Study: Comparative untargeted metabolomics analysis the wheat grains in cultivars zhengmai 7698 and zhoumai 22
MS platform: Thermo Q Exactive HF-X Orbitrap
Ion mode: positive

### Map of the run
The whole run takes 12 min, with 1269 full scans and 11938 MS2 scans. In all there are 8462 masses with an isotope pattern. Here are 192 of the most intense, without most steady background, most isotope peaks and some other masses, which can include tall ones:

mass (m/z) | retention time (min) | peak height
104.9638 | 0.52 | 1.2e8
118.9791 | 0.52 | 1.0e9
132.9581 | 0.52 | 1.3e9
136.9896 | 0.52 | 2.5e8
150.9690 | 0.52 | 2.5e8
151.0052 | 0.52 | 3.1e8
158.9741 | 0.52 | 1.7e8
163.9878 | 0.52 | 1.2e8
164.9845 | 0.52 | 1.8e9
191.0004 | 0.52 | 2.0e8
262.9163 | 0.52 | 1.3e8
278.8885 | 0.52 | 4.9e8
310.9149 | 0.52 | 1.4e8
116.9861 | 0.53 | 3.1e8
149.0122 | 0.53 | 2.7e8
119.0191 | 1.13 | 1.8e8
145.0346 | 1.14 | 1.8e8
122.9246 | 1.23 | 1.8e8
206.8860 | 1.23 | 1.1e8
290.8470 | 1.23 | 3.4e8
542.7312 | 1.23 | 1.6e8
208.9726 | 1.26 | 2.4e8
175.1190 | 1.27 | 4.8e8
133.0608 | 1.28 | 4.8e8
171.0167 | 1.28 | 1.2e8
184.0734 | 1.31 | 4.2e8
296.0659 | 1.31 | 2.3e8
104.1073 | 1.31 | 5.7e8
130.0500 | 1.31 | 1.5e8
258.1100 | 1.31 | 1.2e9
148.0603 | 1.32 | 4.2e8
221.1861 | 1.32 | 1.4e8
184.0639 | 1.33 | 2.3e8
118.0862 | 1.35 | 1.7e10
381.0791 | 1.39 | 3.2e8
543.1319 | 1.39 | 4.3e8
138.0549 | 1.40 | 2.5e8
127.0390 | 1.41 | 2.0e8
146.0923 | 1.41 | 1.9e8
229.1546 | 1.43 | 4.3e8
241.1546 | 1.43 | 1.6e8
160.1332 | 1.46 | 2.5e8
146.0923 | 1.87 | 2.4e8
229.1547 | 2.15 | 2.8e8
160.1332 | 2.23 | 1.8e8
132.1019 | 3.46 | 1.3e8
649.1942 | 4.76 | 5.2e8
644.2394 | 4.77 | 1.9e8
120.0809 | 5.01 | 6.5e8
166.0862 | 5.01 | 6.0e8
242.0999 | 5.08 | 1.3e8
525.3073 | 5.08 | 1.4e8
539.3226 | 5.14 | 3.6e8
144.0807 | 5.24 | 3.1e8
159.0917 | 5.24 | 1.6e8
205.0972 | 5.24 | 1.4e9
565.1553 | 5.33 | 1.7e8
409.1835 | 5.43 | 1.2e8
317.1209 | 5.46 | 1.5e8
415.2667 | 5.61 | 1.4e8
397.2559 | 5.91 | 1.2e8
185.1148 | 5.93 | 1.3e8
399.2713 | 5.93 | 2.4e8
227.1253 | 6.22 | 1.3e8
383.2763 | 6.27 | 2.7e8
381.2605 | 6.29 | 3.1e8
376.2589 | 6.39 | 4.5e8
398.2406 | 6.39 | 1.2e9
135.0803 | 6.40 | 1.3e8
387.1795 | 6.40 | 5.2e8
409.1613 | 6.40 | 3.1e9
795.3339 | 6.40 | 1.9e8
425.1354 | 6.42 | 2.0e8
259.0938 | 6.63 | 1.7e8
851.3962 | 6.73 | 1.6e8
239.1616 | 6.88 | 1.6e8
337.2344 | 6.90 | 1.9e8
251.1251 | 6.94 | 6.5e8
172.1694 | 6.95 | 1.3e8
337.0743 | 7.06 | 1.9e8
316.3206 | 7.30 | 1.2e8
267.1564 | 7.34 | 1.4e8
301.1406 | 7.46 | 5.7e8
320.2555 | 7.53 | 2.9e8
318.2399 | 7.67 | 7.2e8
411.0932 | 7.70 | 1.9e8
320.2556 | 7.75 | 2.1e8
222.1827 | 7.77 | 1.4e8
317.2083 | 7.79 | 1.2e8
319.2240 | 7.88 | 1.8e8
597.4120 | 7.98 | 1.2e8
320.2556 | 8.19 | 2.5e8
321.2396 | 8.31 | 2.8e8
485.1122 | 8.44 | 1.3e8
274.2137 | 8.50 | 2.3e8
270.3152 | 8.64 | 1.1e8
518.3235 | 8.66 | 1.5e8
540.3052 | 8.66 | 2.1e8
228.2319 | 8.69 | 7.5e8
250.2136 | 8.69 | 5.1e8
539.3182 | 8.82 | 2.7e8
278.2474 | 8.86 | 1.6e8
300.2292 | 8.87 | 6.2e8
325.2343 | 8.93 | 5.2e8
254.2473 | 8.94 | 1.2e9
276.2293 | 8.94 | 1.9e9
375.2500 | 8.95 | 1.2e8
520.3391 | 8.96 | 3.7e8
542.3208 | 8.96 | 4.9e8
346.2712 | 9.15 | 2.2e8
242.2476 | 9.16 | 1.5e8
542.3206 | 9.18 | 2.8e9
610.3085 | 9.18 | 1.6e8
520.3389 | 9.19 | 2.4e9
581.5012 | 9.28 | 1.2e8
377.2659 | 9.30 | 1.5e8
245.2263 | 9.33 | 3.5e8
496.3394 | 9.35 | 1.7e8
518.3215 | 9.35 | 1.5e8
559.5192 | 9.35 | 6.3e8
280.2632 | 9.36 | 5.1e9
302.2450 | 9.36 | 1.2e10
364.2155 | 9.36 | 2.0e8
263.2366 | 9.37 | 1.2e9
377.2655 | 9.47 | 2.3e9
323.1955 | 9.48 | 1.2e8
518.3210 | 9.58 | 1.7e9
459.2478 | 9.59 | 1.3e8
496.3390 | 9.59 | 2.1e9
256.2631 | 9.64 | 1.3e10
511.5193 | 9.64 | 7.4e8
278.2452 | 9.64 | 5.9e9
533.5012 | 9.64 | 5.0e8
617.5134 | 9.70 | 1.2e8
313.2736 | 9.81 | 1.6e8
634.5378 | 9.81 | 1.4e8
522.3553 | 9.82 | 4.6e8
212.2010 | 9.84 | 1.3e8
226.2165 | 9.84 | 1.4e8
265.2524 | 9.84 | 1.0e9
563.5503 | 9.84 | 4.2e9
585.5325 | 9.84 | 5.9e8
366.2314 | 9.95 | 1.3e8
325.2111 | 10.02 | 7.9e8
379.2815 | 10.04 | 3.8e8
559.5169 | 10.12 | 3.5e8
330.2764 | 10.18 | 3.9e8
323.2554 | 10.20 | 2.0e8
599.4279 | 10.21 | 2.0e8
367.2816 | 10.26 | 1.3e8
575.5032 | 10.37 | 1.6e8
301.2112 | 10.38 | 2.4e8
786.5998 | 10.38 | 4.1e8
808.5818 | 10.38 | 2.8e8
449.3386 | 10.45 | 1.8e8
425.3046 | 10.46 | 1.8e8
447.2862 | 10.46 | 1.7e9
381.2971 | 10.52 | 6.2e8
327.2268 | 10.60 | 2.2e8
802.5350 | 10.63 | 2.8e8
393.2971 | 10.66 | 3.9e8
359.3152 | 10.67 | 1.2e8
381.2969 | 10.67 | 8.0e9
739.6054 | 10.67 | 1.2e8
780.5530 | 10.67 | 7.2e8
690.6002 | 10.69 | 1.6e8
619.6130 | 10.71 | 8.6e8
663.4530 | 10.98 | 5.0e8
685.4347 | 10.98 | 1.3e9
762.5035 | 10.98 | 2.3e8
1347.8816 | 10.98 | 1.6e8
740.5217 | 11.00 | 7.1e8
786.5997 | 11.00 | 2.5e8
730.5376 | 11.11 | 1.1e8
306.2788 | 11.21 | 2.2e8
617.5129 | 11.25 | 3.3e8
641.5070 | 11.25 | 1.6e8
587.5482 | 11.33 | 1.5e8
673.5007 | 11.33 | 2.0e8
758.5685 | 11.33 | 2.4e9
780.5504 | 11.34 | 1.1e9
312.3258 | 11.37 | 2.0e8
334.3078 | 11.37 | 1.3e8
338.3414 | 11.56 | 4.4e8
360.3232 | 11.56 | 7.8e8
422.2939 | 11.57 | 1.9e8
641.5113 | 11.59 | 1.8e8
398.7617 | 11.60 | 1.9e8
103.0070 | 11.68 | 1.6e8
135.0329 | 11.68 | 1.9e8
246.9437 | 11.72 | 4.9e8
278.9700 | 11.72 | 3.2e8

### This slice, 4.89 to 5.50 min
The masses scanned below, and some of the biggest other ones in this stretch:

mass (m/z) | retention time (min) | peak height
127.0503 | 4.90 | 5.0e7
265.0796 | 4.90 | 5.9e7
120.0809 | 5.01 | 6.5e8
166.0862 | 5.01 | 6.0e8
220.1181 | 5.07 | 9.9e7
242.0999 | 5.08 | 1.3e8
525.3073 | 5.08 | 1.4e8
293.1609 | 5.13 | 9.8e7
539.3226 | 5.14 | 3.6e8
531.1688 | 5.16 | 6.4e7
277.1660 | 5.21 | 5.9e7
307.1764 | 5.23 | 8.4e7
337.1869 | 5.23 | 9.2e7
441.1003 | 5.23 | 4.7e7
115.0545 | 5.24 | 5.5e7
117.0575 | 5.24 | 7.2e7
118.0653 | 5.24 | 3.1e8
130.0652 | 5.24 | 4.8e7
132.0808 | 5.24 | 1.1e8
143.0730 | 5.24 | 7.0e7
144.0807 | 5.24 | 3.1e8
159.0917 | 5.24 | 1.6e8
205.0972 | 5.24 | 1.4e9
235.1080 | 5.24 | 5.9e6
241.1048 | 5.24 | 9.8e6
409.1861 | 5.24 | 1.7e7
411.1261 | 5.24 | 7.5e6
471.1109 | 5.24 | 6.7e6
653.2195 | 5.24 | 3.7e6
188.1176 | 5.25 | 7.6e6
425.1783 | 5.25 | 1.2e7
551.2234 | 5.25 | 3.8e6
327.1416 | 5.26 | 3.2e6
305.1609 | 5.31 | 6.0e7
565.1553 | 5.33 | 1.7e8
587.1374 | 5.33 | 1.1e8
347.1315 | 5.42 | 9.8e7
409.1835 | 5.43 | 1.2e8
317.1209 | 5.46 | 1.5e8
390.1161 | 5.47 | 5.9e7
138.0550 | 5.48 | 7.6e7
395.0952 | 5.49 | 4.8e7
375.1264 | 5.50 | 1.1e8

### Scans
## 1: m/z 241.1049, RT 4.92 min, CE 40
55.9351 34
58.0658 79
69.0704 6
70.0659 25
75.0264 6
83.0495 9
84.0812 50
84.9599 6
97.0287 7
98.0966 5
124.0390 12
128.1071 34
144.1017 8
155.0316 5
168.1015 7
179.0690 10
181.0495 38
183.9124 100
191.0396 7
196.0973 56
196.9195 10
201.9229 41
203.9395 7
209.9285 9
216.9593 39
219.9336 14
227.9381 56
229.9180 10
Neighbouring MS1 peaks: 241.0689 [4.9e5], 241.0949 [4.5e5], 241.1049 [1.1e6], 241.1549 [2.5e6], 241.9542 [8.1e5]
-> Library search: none. Formula: undetermined. Small ions: 98.0966 C6H12N+, 84.0812 C5H10N+, 83.0495 C5H7O+, 70.0659 C4H8N+, 69.0704 C5H9+, 58.0658 C3H8N+. Often a marker: 84.0812 (lysine or pipecolate immonium), 70.0659 (proline immonium); isomers are possible. The spectrum may be mixed.

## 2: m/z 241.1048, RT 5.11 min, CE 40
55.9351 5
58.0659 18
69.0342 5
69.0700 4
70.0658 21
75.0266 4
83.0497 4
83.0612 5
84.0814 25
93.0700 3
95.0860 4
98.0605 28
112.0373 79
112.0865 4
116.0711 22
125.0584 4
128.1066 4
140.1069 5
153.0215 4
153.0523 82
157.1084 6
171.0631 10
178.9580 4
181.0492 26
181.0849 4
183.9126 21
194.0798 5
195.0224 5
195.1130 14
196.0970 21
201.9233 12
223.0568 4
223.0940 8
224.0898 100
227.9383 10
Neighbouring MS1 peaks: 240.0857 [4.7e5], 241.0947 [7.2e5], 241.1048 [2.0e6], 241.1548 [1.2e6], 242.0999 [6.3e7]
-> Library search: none. Formula: undetermined. Small ions: 157.1084 C6H13N4O+, 116.0711 C5H10NO2+, 98.0605 C5H8NO+, 84.0814 C5H10N+, 70.0658 C4H8N+, 58.0659 C3H8N+. Often a marker: 84.0814 (lysine or pipecolate immonium), 70.0658 (proline immonium); isomers are possible. The spectrum may be mixed.

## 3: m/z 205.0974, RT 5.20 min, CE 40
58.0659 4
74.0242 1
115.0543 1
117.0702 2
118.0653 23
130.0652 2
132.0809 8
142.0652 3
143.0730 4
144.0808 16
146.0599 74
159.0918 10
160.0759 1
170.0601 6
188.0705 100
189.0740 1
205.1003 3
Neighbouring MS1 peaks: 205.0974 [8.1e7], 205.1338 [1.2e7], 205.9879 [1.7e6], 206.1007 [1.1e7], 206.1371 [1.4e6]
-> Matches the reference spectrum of Tryptophan. Formula C11H12N2O2, ion [M+H]+, structure NC(Cc1c[nH]c2ccccc12)C(=O)O. Alternative with the same formula: O=C(O)CNCc1c[nH]c2ccccc12.
Peak formulas, by exact mass: 188.0705 C11H10NO2+ loss of NH3; 170.0601 C11H8NO+ loss of H2O + NH3; 160.0759 C10H10NO+ loss of CH3NO; 159.0918 C10H11N2+ loss of CH2O2; 146.0599 C9H8NO+ loss of C2H5NO; 144.0808 C10H10N+ loss of CH3NO2; 142.0652 C10H8N+ loss of CH5NO2; 132.0809 C9H10N+ loss of C2H3NO2; 130.0652 C9H8N+ loss of C2H5NO2; 118.0653 C8H8N+ loss of C3H5NO2; 117.0702 C9H9+ loss of C2H4N2O2; 115.0543 C9H7+ loss of C2H6N2O2; 74.0242 C2H4NO2+ loss of C9H9N

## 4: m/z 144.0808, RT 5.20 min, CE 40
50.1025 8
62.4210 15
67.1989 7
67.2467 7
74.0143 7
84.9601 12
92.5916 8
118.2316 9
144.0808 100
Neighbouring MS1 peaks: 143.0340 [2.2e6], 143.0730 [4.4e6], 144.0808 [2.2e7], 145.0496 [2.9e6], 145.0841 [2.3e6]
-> Appears at about the same time as scan 3, which has this ion among its fragments, so it may be a piece formed before the scan. Going by this scan only: Ion formula C10H10N+; adduct and structure open. Possibly formed in the source.

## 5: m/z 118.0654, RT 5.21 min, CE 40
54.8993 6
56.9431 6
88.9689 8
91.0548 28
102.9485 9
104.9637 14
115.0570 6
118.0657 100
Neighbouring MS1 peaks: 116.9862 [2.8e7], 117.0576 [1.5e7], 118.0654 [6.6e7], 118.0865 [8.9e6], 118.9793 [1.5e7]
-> Appears at about the same time as scan 3, whose fragments include this mass, so it may be a piece formed before the scan. From this scan alone: Ion formula C8H8N+; adduct and structure open. A better scan would help confirm this.

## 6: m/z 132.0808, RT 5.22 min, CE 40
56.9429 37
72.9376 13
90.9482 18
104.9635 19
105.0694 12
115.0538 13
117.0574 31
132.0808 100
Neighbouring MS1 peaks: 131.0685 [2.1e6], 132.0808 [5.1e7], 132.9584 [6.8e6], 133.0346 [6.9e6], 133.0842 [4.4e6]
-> Ion formula C9H10N+; adduct and structure open.

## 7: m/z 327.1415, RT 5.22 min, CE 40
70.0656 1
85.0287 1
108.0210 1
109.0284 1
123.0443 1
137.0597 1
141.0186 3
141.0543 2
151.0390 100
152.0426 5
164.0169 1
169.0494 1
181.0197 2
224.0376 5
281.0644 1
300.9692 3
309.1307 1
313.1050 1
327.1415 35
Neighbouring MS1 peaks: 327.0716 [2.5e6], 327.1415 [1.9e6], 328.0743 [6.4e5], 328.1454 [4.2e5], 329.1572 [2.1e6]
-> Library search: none. Tentative formulas, best first: C14H24NaO7+, score 0.57. Top candidate: [M+Na]+ of C14H24O7. The spectrum may be mixed.

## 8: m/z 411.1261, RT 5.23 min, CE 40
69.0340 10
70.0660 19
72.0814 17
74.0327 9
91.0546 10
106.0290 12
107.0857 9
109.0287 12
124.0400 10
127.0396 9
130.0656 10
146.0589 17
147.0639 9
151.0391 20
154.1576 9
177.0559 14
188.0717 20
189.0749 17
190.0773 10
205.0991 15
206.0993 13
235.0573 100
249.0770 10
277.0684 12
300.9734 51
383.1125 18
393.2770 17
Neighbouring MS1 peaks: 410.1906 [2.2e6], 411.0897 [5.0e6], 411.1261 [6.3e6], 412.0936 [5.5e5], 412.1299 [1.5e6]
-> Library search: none. Formula: undetermined. Small ions: 130.0656 C9H8N+, 127.0396 C6H7O3+, 124.0400 C6H6NO2+, 109.0287 C6H5O2+, 107.0857 C8H11+, 91.0546 C7H7+, 72.0814 C4H10N+, 70.0660 C4H8N+, 69.0340 C4H5O+. Often a marker: 70.0660 (proline immonium); isomers are possible.

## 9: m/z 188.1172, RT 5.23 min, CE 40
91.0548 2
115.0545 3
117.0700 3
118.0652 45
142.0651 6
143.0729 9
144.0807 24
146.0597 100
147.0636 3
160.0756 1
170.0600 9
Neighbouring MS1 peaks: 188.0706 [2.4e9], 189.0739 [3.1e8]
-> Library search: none. Formula: undetermined. Small ions: 144.0807 C10H10N+, 142.0651 C10H8N+, 118.0652 C8H8N+. The spectrum may be mixed.

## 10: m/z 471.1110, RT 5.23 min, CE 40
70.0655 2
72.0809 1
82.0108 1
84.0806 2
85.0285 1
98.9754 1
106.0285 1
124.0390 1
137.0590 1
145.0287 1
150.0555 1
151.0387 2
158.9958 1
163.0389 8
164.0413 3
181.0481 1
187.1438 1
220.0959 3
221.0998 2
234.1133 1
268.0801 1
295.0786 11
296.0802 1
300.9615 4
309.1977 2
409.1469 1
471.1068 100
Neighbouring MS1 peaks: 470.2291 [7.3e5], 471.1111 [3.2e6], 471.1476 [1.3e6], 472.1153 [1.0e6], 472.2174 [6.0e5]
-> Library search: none. Formula: undetermined. Mass differences fit C6H8O6 to 295.0786. Small ions: 85.0285 C4H5O2+, 84.0806 C5H10N+, 72.0809 C4H10N+, 70.0655 C4H8N+. Often a marker: 84.0806 (lysine or pipecolate immonium), 70.0655 (proline immonium); isomers are possible.

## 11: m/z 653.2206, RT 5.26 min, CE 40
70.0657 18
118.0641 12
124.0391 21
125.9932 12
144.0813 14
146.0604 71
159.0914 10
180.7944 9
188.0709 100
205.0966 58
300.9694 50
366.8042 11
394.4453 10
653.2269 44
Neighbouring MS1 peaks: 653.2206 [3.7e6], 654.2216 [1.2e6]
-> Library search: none. Formula: undetermined. Small ions: 159.0914 C10H11N2+, 144.0813 C10H10N+, 70.0657 C4H8N+. Often a marker: 70.0657 (proline immonium); isomers are possible.

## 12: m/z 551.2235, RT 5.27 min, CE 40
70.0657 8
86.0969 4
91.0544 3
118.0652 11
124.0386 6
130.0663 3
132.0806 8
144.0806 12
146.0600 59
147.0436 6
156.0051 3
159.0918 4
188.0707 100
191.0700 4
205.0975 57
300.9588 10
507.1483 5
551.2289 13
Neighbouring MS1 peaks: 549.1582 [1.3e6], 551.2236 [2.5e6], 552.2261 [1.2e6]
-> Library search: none. Formula: undetermined. Small ions: 144.0806 C10H10N+, 132.0806 C9H10N+, 118.0652 C8H8N+, 70.0657 C4H8N+.

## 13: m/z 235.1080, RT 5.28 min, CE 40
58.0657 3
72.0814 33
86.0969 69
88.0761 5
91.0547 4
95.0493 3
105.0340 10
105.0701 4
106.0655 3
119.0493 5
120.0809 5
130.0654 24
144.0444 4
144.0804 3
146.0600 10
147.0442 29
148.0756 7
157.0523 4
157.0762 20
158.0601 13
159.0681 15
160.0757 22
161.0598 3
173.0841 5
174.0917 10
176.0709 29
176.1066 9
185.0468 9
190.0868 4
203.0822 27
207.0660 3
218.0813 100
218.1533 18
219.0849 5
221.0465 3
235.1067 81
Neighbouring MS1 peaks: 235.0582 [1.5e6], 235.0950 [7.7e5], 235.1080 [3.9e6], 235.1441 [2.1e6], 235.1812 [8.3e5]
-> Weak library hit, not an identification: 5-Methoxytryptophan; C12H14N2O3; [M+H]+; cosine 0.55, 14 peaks. Tentative formulas, best first: C12H15N2O3+, score 0.96. Top candidate: [M+H]+ of C12H14N2O3. Under C12H15N2O3+: fragments: 218.0813 C12H12NO3+, 203.0822 C11H11N2O2+, 176.1066 C11H14NO+, 176.0709 C10H10NO2+, 174.0917 C11H12NO+, 160.0757 C10H10NO+, 158.0601 C10H8NO+, 157.0762 C10H9N2+, 148.0756 C9H10NO+, 147.0442 C9H7O2+, 146.0600 C9H8NO+, 130.0654 C9H8N+, 120.0809 C8H10N+, 119.0493 C8H7O+, 105.0340 C7H5O+, 91.0547 C7H7+, 88.0761 C4H10NO+, 72.0814 C4H10N+. Mass differences fit NH3 to 218.0813. The spectrum may be mixed.

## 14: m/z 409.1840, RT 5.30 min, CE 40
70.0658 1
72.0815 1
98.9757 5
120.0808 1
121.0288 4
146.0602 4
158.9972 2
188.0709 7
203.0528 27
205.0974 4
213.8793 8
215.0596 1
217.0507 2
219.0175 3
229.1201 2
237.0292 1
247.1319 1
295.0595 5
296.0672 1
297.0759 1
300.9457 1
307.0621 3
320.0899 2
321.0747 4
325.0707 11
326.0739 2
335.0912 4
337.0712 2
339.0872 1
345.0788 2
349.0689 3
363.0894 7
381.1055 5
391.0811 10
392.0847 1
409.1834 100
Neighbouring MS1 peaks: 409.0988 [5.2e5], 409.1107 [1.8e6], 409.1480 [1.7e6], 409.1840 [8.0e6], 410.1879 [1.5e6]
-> Appears at about the same time as scan 3, and together they fit one molecule, C11H12N2O2, as [M+H]+ there and [2M+H]+ here. Going by this scan only: Best ion formula, uncertain: C19H30NaO8+. The call may need more than this one scan.

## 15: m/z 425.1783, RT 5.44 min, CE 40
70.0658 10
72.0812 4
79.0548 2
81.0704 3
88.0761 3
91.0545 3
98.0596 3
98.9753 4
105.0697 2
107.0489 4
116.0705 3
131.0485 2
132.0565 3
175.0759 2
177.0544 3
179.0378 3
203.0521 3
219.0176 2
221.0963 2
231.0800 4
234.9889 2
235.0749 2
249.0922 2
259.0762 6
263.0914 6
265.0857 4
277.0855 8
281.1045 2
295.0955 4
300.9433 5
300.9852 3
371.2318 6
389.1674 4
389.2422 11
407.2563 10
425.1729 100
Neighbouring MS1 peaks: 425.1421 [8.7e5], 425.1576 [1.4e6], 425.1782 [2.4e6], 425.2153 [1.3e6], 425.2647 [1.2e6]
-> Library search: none. Formula: undetermined. Small ions: 116.0705 C5H10NO2+, 105.0697 C8H9+, 91.0545 C7H7+, 88.0761 C4H10NO+, 81.0704 C6H9+, 79.0548 C6H7+, 72.0812 C4H10N+, 70.0658 C4H8N+. Often a marker: 91.0545 (benzyl or tropylium), 70.0658 (proline immonium); isomers are possible. The spectrum may be mixed.

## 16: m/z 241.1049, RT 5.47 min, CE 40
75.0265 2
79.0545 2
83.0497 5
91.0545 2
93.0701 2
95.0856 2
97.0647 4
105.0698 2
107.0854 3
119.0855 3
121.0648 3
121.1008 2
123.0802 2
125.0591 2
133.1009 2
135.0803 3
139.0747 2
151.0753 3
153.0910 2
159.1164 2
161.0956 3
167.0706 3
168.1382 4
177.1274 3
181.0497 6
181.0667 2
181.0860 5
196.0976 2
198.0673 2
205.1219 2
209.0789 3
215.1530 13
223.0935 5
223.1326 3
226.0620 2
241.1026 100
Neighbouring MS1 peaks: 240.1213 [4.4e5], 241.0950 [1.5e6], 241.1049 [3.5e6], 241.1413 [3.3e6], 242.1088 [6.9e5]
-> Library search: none. Formula: undetermined. Small ions: 133.1009 C10H13+, 121.1008 C9H13+, 105.0698 C8H9+, 95.0856 C7H11+, 91.0545 C7H7+, 83.0497 C5H7O+, 79.0545 C6H7+. The spectrum may be mixed.

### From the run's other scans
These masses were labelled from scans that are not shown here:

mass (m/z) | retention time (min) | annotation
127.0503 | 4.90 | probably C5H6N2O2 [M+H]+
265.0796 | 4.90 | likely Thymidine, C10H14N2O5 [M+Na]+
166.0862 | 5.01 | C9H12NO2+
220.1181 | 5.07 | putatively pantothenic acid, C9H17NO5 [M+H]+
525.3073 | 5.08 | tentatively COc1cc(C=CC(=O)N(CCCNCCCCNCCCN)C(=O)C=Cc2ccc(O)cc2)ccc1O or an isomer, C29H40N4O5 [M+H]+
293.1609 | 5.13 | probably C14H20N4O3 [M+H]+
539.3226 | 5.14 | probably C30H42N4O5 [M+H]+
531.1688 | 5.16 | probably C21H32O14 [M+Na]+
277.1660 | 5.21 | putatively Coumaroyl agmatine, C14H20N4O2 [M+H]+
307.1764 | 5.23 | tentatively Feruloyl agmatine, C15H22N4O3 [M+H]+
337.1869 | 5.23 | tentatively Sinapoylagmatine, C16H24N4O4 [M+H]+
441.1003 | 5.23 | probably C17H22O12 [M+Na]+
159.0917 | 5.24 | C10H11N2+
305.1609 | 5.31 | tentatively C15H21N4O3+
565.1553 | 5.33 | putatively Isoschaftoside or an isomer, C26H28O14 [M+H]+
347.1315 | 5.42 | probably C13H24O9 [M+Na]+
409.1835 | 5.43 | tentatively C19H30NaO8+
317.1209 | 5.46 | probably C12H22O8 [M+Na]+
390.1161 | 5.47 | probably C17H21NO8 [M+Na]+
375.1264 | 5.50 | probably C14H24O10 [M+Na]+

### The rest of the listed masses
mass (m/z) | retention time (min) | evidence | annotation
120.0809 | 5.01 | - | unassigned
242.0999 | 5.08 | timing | probably [M+Na]+ of the molecule that gives 220.1181 (putatively pantothenic acid)
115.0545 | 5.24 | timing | probably an in-source fragment of the molecule that gives 132.0808 (C9H10N+)
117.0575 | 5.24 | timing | probably an in-source fragment of the molecule that gives 132.0808 (C9H10N+)
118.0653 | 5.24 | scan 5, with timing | C8H8N+, probably an in-source fragment of the molecule that gives 205.0972 (putatively Tryptophan or an isomer)
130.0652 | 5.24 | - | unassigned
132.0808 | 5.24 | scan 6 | probably C9H10N+
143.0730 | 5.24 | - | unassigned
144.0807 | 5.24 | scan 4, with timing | C10H10N+, probably an in-source fragment of the molecule that gives 205.0972 (putatively Tryptophan or an isomer)
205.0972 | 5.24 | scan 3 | putatively Tryptophan or an isomer, C11H12N2O2 [M+H]+
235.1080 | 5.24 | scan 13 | unassigned
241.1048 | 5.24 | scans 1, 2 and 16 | unassigned
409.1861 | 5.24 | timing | probably [2M+H]+ of the molecule that gives 205.0972 (putatively Tryptophan or an isomer)
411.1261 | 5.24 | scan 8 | unassigned
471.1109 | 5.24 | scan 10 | unassigned
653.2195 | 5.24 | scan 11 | unassigned
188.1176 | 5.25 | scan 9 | unassigned
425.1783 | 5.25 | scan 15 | unassigned
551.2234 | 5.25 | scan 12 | unassigned
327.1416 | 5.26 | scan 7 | unassigned
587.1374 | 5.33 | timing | probably [M+Na]+ of the molecule that gives 565.1553 (putatively Isoschaftoside or an isomer)
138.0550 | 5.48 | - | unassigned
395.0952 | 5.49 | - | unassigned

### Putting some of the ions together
- At 5.07 min, 2 masses probably come from one molecule, putatively pantothenic acid (C9H17NO5): 220.1181 [M+H]+ and 242.0999 [M+Na]+.
- At 5.24 min, 4 masses probably come from one molecule, putatively Tryptophan or an isomer (C11H12N2O2): 205.0972 [M+H]+, 409.1861 [2M+H]+, 118.0653 fragment and 144.0807 fragment.
- At 5.33 min, 2 masses probably come from one molecule, putatively Isoschaftoside or an isomer (C26H28O14): 565.1553 [M+H]+ and 587.1374 [M+Na]+.